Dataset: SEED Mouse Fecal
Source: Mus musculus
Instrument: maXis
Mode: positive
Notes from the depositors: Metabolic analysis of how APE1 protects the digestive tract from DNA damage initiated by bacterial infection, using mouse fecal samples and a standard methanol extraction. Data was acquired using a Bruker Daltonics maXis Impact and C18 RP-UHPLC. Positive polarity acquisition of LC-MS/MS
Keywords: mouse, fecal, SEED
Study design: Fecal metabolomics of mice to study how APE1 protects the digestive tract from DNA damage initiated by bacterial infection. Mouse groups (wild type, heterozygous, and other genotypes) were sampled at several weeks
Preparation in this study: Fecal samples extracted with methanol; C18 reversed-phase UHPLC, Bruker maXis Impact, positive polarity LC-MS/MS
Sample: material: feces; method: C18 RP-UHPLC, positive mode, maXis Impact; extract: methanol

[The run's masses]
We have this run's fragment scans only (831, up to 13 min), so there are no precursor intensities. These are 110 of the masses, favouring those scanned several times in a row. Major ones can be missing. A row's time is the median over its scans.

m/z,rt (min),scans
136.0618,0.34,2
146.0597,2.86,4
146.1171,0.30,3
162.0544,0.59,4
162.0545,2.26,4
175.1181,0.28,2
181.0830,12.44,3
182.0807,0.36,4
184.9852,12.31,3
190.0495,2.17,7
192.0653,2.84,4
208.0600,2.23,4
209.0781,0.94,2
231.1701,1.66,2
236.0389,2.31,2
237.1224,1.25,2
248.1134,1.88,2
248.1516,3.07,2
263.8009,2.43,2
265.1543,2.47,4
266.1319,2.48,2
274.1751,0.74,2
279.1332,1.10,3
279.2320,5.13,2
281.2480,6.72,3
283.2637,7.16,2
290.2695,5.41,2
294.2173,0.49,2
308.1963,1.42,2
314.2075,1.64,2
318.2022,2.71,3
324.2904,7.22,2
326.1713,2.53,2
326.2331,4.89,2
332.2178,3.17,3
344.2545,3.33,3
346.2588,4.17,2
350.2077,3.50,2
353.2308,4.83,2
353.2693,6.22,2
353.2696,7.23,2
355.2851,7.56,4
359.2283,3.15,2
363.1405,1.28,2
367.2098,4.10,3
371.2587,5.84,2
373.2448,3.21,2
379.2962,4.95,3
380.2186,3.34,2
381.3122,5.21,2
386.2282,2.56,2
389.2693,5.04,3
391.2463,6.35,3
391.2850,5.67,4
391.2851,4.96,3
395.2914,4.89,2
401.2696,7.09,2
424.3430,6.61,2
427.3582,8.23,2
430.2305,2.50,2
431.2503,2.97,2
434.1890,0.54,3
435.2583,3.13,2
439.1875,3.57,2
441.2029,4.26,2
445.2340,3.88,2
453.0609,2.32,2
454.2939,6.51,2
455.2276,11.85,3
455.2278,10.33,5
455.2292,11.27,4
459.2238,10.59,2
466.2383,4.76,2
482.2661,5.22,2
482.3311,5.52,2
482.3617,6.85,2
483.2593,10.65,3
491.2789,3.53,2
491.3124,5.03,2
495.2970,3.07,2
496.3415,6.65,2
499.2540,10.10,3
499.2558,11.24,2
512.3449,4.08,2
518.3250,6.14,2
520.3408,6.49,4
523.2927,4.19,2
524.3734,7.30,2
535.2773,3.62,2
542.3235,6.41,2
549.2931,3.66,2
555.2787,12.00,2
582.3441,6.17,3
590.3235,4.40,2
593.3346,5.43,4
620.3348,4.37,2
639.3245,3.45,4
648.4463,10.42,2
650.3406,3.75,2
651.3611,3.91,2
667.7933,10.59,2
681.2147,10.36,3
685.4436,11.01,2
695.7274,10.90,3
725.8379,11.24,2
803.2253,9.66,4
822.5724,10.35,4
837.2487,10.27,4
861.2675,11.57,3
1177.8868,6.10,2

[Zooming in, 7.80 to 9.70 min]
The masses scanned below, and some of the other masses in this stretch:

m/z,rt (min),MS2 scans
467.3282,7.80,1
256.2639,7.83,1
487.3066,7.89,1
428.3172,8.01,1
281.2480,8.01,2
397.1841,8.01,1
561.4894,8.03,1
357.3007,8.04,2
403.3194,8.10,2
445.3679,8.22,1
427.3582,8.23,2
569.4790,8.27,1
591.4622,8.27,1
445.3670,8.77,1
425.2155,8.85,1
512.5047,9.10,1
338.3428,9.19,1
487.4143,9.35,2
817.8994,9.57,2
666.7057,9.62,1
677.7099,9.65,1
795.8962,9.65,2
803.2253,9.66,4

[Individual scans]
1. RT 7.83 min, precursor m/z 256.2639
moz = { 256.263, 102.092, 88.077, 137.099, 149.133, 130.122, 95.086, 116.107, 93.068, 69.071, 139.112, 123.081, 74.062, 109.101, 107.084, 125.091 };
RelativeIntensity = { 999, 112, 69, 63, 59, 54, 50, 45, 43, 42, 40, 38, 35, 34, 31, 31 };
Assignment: [M+H]+ of C16H33NO; a weak lead is Palmitamide, CCCCCCCCCCCCCCCC(N)=O or something close to it. Estimated probability 0.56. Class: Fatty Acyls.
Annotated peaks:
- m/z 88.077 C4H10NO+ (loss of C12H24)
- m/z 95.086 C7H11+
- m/z 102.092 C5H12NO+ (loss of C11H22)
- m/z 109.101 C8H13+
- m/z 116.107 C6H14NO+ (loss of C10H20)
- m/z 130.122 C7H16NO+ (loss of C9H18)
- m/z 139.112 C9H15O+
- m/z 256.263 precursor

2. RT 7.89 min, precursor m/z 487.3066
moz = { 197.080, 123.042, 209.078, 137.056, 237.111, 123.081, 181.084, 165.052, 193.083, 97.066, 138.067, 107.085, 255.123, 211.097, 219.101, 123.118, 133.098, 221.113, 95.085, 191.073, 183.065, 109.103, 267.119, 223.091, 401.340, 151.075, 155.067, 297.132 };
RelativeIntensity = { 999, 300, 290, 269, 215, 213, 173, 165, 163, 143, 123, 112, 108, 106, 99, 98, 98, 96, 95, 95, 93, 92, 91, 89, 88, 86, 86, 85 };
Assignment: Ion formula probably C29H43O6+. Estimated probability 0.83.
Annotated peaks:
- m/z 95.085 C7H11+
- m/z 107.085 C8H11+
- m/z 123.081 C8H11O+
- m/z 138.067 C8H10O2+•
- m/z 151.075 C9H11O2+
- m/z 183.065 C9H11O4+
- m/z 197.080 C10H13O4+
- m/z 211.097 C11H15O4+
- m/z 219.101 C13H15O3+
- m/z 237.111 C13H17O4+
- m/z 255.123 C13H19O5+
- m/z 297.132 C15H21O6+ (loss of C14H22)

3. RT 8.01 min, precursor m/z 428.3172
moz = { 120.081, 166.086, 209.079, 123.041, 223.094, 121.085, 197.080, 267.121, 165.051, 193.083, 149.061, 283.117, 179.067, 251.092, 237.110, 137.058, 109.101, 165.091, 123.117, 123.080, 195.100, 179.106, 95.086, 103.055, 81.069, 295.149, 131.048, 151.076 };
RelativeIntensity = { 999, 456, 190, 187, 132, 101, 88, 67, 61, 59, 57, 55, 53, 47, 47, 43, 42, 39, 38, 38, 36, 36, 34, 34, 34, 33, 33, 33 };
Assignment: C27H42NO3+; most likely C27H41NO3 as [M+H]+. No structure assigned. Estimated probability 0.97. Class: Carboxylic acids and derivatives.
Annotated peaks:
- m/z 109.101 C8H13+
- m/z 120.081 C8H10N+
- m/z 166.086 C9H12NO2+

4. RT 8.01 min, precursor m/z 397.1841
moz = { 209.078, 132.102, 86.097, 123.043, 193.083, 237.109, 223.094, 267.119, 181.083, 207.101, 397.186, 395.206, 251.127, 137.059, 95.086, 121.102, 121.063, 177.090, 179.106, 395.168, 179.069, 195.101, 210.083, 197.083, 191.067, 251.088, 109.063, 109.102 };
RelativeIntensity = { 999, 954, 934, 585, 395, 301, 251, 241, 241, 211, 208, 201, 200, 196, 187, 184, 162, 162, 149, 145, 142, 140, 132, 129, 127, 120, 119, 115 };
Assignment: Neutral losses: C6H10O4 to 251.127. Low-mass fragments fit 132.102 C6H14NO2+, 121.102 C9H13+, 109.102 C8H13+, 95.086 C7H11+, 86.097 C5H12N+.

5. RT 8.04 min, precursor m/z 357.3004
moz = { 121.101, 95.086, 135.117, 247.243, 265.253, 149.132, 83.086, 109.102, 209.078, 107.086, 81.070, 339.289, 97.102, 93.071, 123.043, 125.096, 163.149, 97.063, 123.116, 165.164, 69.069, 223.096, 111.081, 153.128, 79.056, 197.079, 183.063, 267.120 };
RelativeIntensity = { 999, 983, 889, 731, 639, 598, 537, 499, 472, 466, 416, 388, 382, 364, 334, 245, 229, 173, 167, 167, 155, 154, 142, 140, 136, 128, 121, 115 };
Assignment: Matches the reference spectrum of MG 18:1: C21H40O4, ion [M+H]+.
Annotated peaks:
- m/z 81.070 C6H9+
- m/z 83.086 C6H11+
- m/z 95.086 C7H11+
- m/z 107.086 C8H11+
- m/z 109.102 C8H13+
- m/z 111.081 C7H11O+
- m/z 121.101 C9H13+
- m/z 123.116 C9H15+
- m/z 125.096 C8H13O+
- m/z 135.117 C10H15+
- m/z 149.132 C11H17+
- m/z 153.128 C10H17O+
- m/z 165.164 C12H21+ (loss of C9H20O4)
- m/z 247.243 C18H31+
- m/z 265.253 C18H33O+ (loss of C3H8O3)
- m/z 339.289 C21H39O3+ (loss of H2O)

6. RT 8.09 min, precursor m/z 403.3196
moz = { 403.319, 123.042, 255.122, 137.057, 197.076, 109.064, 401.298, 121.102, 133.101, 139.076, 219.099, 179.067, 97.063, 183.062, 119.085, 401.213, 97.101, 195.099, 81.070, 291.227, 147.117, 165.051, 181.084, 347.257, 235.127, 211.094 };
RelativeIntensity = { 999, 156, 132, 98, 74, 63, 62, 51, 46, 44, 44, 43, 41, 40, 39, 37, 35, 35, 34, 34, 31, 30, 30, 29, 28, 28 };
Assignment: Neutral losses: C4H8 to 347.257. Low-mass fragments fit 147.117 C11H15+, 139.076 C8H11O2+, 133.101 C10H13+, 119.085 C9H11+, 97.101 C7H13+, 81.070 C6H9+.

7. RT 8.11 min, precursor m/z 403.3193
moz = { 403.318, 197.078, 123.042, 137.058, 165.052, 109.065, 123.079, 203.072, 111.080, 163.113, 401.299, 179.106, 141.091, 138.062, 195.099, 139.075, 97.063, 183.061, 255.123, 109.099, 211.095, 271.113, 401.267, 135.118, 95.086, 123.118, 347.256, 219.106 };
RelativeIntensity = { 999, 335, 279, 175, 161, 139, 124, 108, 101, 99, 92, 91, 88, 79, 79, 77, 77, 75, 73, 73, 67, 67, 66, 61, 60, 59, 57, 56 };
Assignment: Neutral losses: C4H8 to 347.256. Low-mass fragments fit 141.091 C8H13O2+, 95.086 C7H11+.

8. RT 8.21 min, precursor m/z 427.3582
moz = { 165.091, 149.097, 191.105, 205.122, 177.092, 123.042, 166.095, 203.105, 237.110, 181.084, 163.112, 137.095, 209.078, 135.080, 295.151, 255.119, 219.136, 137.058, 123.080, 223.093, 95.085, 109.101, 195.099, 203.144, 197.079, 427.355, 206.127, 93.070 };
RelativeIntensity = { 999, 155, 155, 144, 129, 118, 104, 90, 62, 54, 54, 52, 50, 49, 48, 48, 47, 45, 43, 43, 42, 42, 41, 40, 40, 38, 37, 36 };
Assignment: C29H47O2+; most likely C29H46O2 as [M+H]+. No structure assigned. A better scan would help confirm this. Estimated probability 0.72.
Annotated peaks:
- m/z 95.085 C7H11+
- m/z 109.101 C8H13+
- m/z 123.080 C8H11O+
- m/z 135.080 C9H11O+
- m/z 137.095 C9H13O+
- m/z 163.112 C11H15O+
- m/z 165.091 C10H13O2+
- m/z 191.105 C12H15O2+
- m/z 203.144 C14H19O+
- m/z 205.122 C13H17O2+
- m/z 219.136 C14H19O2+
- m/z 427.355 precursor
Candidates for C29H46O2 [M+H]+, with the chance of each:
- 0.10 CC(C)=CCCC(C)=CCCC(C)CCCC1(C)CCc2c(C)c(O)c(C)c(C)c2O1
- 0.03 Cc1c(C)c2c(c(C)c1O)CCC(C)(CCCC(C)CC=CC(C)C=CCC(C)C)O2
- 0.87 not listed

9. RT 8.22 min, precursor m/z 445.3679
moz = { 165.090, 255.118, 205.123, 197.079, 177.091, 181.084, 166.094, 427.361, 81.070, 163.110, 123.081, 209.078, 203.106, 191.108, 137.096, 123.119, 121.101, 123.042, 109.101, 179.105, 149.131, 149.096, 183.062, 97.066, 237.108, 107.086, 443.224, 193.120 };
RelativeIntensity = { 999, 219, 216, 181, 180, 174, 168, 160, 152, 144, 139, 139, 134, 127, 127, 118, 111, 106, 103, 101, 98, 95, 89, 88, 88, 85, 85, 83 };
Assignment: Ion formula C29H49O3+; adduct and structure open. Estimated probability 0.94. Class: Prenol lipids.
Annotated peaks:
- m/z 81.070 C6H9+
- m/z 107.086 C8H11+
- m/z 109.101 C8H13+
- m/z 121.101 C9H13+
- m/z 123.081 C8H11O+
- m/z 137.096 C9H13O+
- m/z 149.096 C10H13O+
- m/z 165.090 C10H13O2+
- m/z 177.091 C11H13O2+
- m/z 179.105 C11H15O2+
- m/z 203.106 C13H15O2+
- m/z 205.123 C13H17O2+

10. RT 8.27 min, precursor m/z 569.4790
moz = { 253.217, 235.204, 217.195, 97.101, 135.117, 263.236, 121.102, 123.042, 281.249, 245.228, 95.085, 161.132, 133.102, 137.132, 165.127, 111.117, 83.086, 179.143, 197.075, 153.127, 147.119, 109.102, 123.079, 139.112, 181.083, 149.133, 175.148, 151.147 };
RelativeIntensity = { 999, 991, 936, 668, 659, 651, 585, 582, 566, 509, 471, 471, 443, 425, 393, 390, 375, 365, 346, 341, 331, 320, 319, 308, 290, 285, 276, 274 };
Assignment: Ion formula probably C34H65O6+. Another ion of the same compound would help confirm this. Estimated probability 0.68.
Annotated peaks:
- m/z 83.086 C6H11+
- m/z 95.085 C7H11+
- m/z 97.101 C7H13+
- m/z 109.102 C8H13+
- m/z 111.117 C8H15+
- m/z 135.117 C10H15+
- m/z 137.132 C10H17+
- m/z 139.112 C9H15O+
- m/z 151.147 C11H19+
- m/z 153.127 C10H17O+
- m/z 161.132 C12H17+
- m/z 165.127 C11H17O+
- m/z 175.148 C13H19+
- m/z 179.143 C12H19O+
- m/z 217.195 C16H25+
- m/z 235.204 C16H27O+
- m/z 253.217 C16H29O2+
- m/z 263.236 C18H31O+
- m/z 281.249 C18H33O2+

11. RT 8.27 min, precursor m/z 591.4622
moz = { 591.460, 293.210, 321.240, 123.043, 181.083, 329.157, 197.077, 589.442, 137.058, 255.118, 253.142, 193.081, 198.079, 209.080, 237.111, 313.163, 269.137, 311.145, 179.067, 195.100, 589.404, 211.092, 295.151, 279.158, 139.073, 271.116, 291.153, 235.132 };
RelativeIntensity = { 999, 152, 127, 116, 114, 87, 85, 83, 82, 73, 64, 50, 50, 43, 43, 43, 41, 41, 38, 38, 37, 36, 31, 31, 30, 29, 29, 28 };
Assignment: Ion formula probably C34H64NaO6+. A better scan would help confirm this. Estimated probability 0.75.
Annotated peaks:
- m/z 137.058 C6H10NaO2+
- m/z 139.073 C6H12NaO2+
- m/z 179.067 C8H12NaO3+
- m/z 181.083 C8H14NaO3+
- m/z 209.080 C11H13O4+
- m/z 235.132 C14H19O3+
- m/z 237.111 C13H17O4+
- m/z 295.151 C14H24NaO5+
- m/z 321.240 C18H34NaO3+
- m/z 591.460 precursor
Candidates for C34H64O6 [M+Na]+, with the chance of each:
- 0.10 4,7-di(nonanoyloxy)heptyl nonanoate, CCCCCCCCC(=O)OCCCC(CCCOC(=O)CCCCCCCC)OC(=O)CCCCCCCC
- 0.90 not listed

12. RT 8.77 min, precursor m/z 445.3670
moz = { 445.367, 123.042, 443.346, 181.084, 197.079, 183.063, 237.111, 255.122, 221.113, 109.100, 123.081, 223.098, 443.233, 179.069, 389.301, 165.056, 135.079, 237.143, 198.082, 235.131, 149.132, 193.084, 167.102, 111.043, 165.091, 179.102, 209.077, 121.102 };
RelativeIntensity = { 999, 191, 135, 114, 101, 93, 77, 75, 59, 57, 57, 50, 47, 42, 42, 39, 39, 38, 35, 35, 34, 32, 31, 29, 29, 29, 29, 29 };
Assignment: Ion formula probably C29H49O3+. The call may need more than this one scan.

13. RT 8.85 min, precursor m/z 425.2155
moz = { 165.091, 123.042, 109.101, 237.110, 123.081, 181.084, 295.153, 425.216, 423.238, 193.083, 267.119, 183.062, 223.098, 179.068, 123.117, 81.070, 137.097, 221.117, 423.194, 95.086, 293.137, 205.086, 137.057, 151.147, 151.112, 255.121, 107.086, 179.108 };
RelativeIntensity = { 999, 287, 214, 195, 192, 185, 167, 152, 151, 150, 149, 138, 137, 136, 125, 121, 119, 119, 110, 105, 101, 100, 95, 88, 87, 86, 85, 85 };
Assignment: Ion formula probably C20H34NaO8+. The call may need more than this one scan. Estimated probability 0.67.
Annotated peaks:
- m/z 81.070 C6H9+
- m/z 95.086 C7H11+
- m/z 107.086 C8H11+
- m/z 109.101 C8H13+
- m/z 123.042 C5H8NaO2+
- m/z 123.081 C8H11O+
- m/z 123.117 C9H15+
- m/z 137.057 C6H10NaO2+
- m/z 137.097 C9H13O+
- m/z 151.112 C10H15O+
- m/z 151.147 C11H19+
- m/z 165.091 C10H13O2+
- m/z 179.068 C8H12NaO3+
- m/z 181.084 C8H14NaO3+
- m/z 183.062 C7H12NaO4+
- m/z 193.083 C9H14NaO3+
- m/z 205.086 C12H13O3+
- m/z 221.117 C13H17O3+
- m/z 237.110 C11H18NaO4+ (loss of C9H16O4)
- m/z 255.121 C11H20NaO5+ (loss of C9H14O3)
- m/z 267.119 C12H20NaO5+ (loss of C8H14O3)
- m/z 293.137 C14H22NaO5+ (loss of C6H12O3)
- m/z 425.216 precursor

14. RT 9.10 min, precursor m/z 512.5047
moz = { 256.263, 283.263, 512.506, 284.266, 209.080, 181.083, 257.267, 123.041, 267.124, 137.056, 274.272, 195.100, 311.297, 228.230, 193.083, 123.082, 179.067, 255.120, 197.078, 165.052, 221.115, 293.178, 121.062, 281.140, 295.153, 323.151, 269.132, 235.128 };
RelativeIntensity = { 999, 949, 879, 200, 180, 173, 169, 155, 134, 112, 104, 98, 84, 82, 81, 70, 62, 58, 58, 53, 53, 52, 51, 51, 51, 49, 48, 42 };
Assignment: Ion formula probably C32H66NO3+. A better scan would help confirm this. Estimated probability 0.78.
Annotated peaks:
- m/z 256.263 C16H34NO+
- m/z 283.263 C18H35O2+
- m/z 512.506 precursor

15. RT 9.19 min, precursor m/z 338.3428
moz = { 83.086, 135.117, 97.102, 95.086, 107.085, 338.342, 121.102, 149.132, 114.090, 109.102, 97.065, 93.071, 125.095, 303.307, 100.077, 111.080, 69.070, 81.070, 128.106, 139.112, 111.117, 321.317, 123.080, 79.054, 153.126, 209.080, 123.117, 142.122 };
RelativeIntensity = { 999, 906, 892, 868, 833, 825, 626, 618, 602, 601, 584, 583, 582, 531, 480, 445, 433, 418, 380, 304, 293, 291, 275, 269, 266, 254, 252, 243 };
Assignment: C22H44NO+; most likely C22H43NO as [M+H]+. No structure assigned. Estimated probability 0.96. Class: Fatty Acyls.
Annotated peaks:
- m/z 69.070 C5H9+
- m/z 79.054 C6H7+
- m/z 81.070 C6H9+
- m/z 83.086 C6H11+
- m/z 95.086 C7H11+
- m/z 97.065 C6H9O+
- m/z 97.102 C7H13+
- m/z 107.085 C8H11+
- m/z 109.102 C8H13+
- m/z 111.080 C7H11O+
- m/z 111.117 C8H15+
- m/z 114.090 C6H12NO+
- m/z 121.102 C9H13+
- m/z 123.080 C8H11O+
- m/z 123.117 C9H15+
- m/z 125.095 C8H13O+
- m/z 128.106 C7H14NO+
- m/z 135.117 C10H15+
- m/z 139.112 C9H15O+ (loss of C13H29N)
- m/z 142.122 C8H16NO+ (loss of C14H28)
- m/z 149.132 C11H17+
- m/z 153.126 C10H17O+ (loss of C12H27N)
- m/z 338.342 precursor

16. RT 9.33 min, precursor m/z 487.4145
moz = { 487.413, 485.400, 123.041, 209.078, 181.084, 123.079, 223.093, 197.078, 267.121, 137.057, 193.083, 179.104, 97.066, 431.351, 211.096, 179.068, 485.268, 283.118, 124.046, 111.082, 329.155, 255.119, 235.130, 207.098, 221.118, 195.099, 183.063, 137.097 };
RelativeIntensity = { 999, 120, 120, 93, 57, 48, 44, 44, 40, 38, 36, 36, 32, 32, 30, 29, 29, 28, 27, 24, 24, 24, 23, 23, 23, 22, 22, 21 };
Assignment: Ion formula probably C32H55O3+.

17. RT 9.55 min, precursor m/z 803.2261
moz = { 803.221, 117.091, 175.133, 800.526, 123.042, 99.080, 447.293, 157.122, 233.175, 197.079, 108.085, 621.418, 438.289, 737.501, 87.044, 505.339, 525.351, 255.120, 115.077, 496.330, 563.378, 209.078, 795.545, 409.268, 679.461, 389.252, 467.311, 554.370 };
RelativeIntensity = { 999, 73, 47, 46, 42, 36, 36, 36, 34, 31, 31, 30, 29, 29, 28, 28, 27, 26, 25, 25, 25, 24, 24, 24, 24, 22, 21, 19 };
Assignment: Low-mass fragments fit 117.091 C6H13O2+, 87.044 C4H7O2+.

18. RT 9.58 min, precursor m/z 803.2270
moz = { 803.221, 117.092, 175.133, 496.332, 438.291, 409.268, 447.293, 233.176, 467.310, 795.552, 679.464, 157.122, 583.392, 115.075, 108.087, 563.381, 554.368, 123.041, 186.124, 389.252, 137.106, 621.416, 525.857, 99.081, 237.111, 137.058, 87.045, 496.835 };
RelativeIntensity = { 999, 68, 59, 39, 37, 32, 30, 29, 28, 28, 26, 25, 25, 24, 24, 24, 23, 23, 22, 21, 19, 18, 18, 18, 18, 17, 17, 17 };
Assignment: Low-mass fragments fit 137.106 C8H13N2+, 115.075 C6H11O2+, 99.081 C6H11O+.

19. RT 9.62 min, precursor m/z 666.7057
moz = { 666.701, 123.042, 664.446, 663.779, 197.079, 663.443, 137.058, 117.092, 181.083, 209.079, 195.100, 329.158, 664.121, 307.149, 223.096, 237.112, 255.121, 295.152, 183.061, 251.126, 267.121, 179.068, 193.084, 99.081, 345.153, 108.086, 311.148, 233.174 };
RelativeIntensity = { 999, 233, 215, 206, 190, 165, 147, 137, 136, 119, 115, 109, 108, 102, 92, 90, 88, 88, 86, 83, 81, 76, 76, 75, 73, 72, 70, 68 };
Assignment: Low-mass fragments fit 117.092 C6H13O2+, 99.081 C6H11O+.

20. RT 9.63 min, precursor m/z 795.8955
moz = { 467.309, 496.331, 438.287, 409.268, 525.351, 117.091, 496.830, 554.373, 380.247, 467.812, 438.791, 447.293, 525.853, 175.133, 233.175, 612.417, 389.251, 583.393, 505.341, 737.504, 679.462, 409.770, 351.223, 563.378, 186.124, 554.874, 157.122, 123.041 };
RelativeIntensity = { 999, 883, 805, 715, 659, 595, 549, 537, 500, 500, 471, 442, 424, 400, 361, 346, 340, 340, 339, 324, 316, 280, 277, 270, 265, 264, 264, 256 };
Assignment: Low-mass fragments fit 117.091 C6H13O2+.

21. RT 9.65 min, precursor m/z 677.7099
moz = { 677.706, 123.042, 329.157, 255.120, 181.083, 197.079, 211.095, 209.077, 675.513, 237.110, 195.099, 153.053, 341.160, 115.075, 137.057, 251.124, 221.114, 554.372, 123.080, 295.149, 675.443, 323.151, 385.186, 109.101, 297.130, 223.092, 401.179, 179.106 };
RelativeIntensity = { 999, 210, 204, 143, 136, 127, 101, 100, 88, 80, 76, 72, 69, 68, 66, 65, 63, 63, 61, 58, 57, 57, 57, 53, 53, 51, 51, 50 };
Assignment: Low-mass fragments fit 115.075 C6H11O2+, 109.101 C8H13+.

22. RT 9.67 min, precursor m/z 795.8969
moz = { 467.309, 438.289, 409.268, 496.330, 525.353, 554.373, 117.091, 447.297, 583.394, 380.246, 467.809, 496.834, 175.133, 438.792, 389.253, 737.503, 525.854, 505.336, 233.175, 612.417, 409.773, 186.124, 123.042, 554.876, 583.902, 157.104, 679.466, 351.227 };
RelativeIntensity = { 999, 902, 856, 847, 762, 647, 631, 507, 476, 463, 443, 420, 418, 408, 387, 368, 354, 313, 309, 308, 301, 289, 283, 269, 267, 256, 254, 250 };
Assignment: Low-mass fragments fit 117.091 C6H13O2+.

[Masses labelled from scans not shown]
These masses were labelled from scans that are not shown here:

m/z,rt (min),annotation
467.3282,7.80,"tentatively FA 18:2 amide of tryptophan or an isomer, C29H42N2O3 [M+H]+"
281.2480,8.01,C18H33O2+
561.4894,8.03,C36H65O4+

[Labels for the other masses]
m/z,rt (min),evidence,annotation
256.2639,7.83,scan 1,"tentatively Palmitamide or an isomer, C16H33NO [M+H]+, usually a lab contaminant"
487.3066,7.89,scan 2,tentatively C29H43O6+
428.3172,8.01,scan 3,probably C27H41NO3 [M+H]+
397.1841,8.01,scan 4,no label
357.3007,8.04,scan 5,"putatively MG 18:1, C21H40O4 [M+H]+"
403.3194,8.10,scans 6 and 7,no label
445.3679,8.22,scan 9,C29H49O3+
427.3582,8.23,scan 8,probably C29H46O2 [M+H]+
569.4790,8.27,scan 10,tentatively C34H65O6+
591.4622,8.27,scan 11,tentatively C34H64NaO6+
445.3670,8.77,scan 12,tentatively C29H49O3+
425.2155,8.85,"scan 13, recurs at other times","tentatively C20H34NaO8+ (perhaps background, or a peak's tail)"
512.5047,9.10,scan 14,tentatively C32H66NO3+
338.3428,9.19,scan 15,probably C22H43NO [M+H]+
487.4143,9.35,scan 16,tentatively C32H55O3+
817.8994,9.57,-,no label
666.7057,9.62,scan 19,no label
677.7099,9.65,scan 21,no label
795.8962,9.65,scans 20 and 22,no label
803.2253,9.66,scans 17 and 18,no label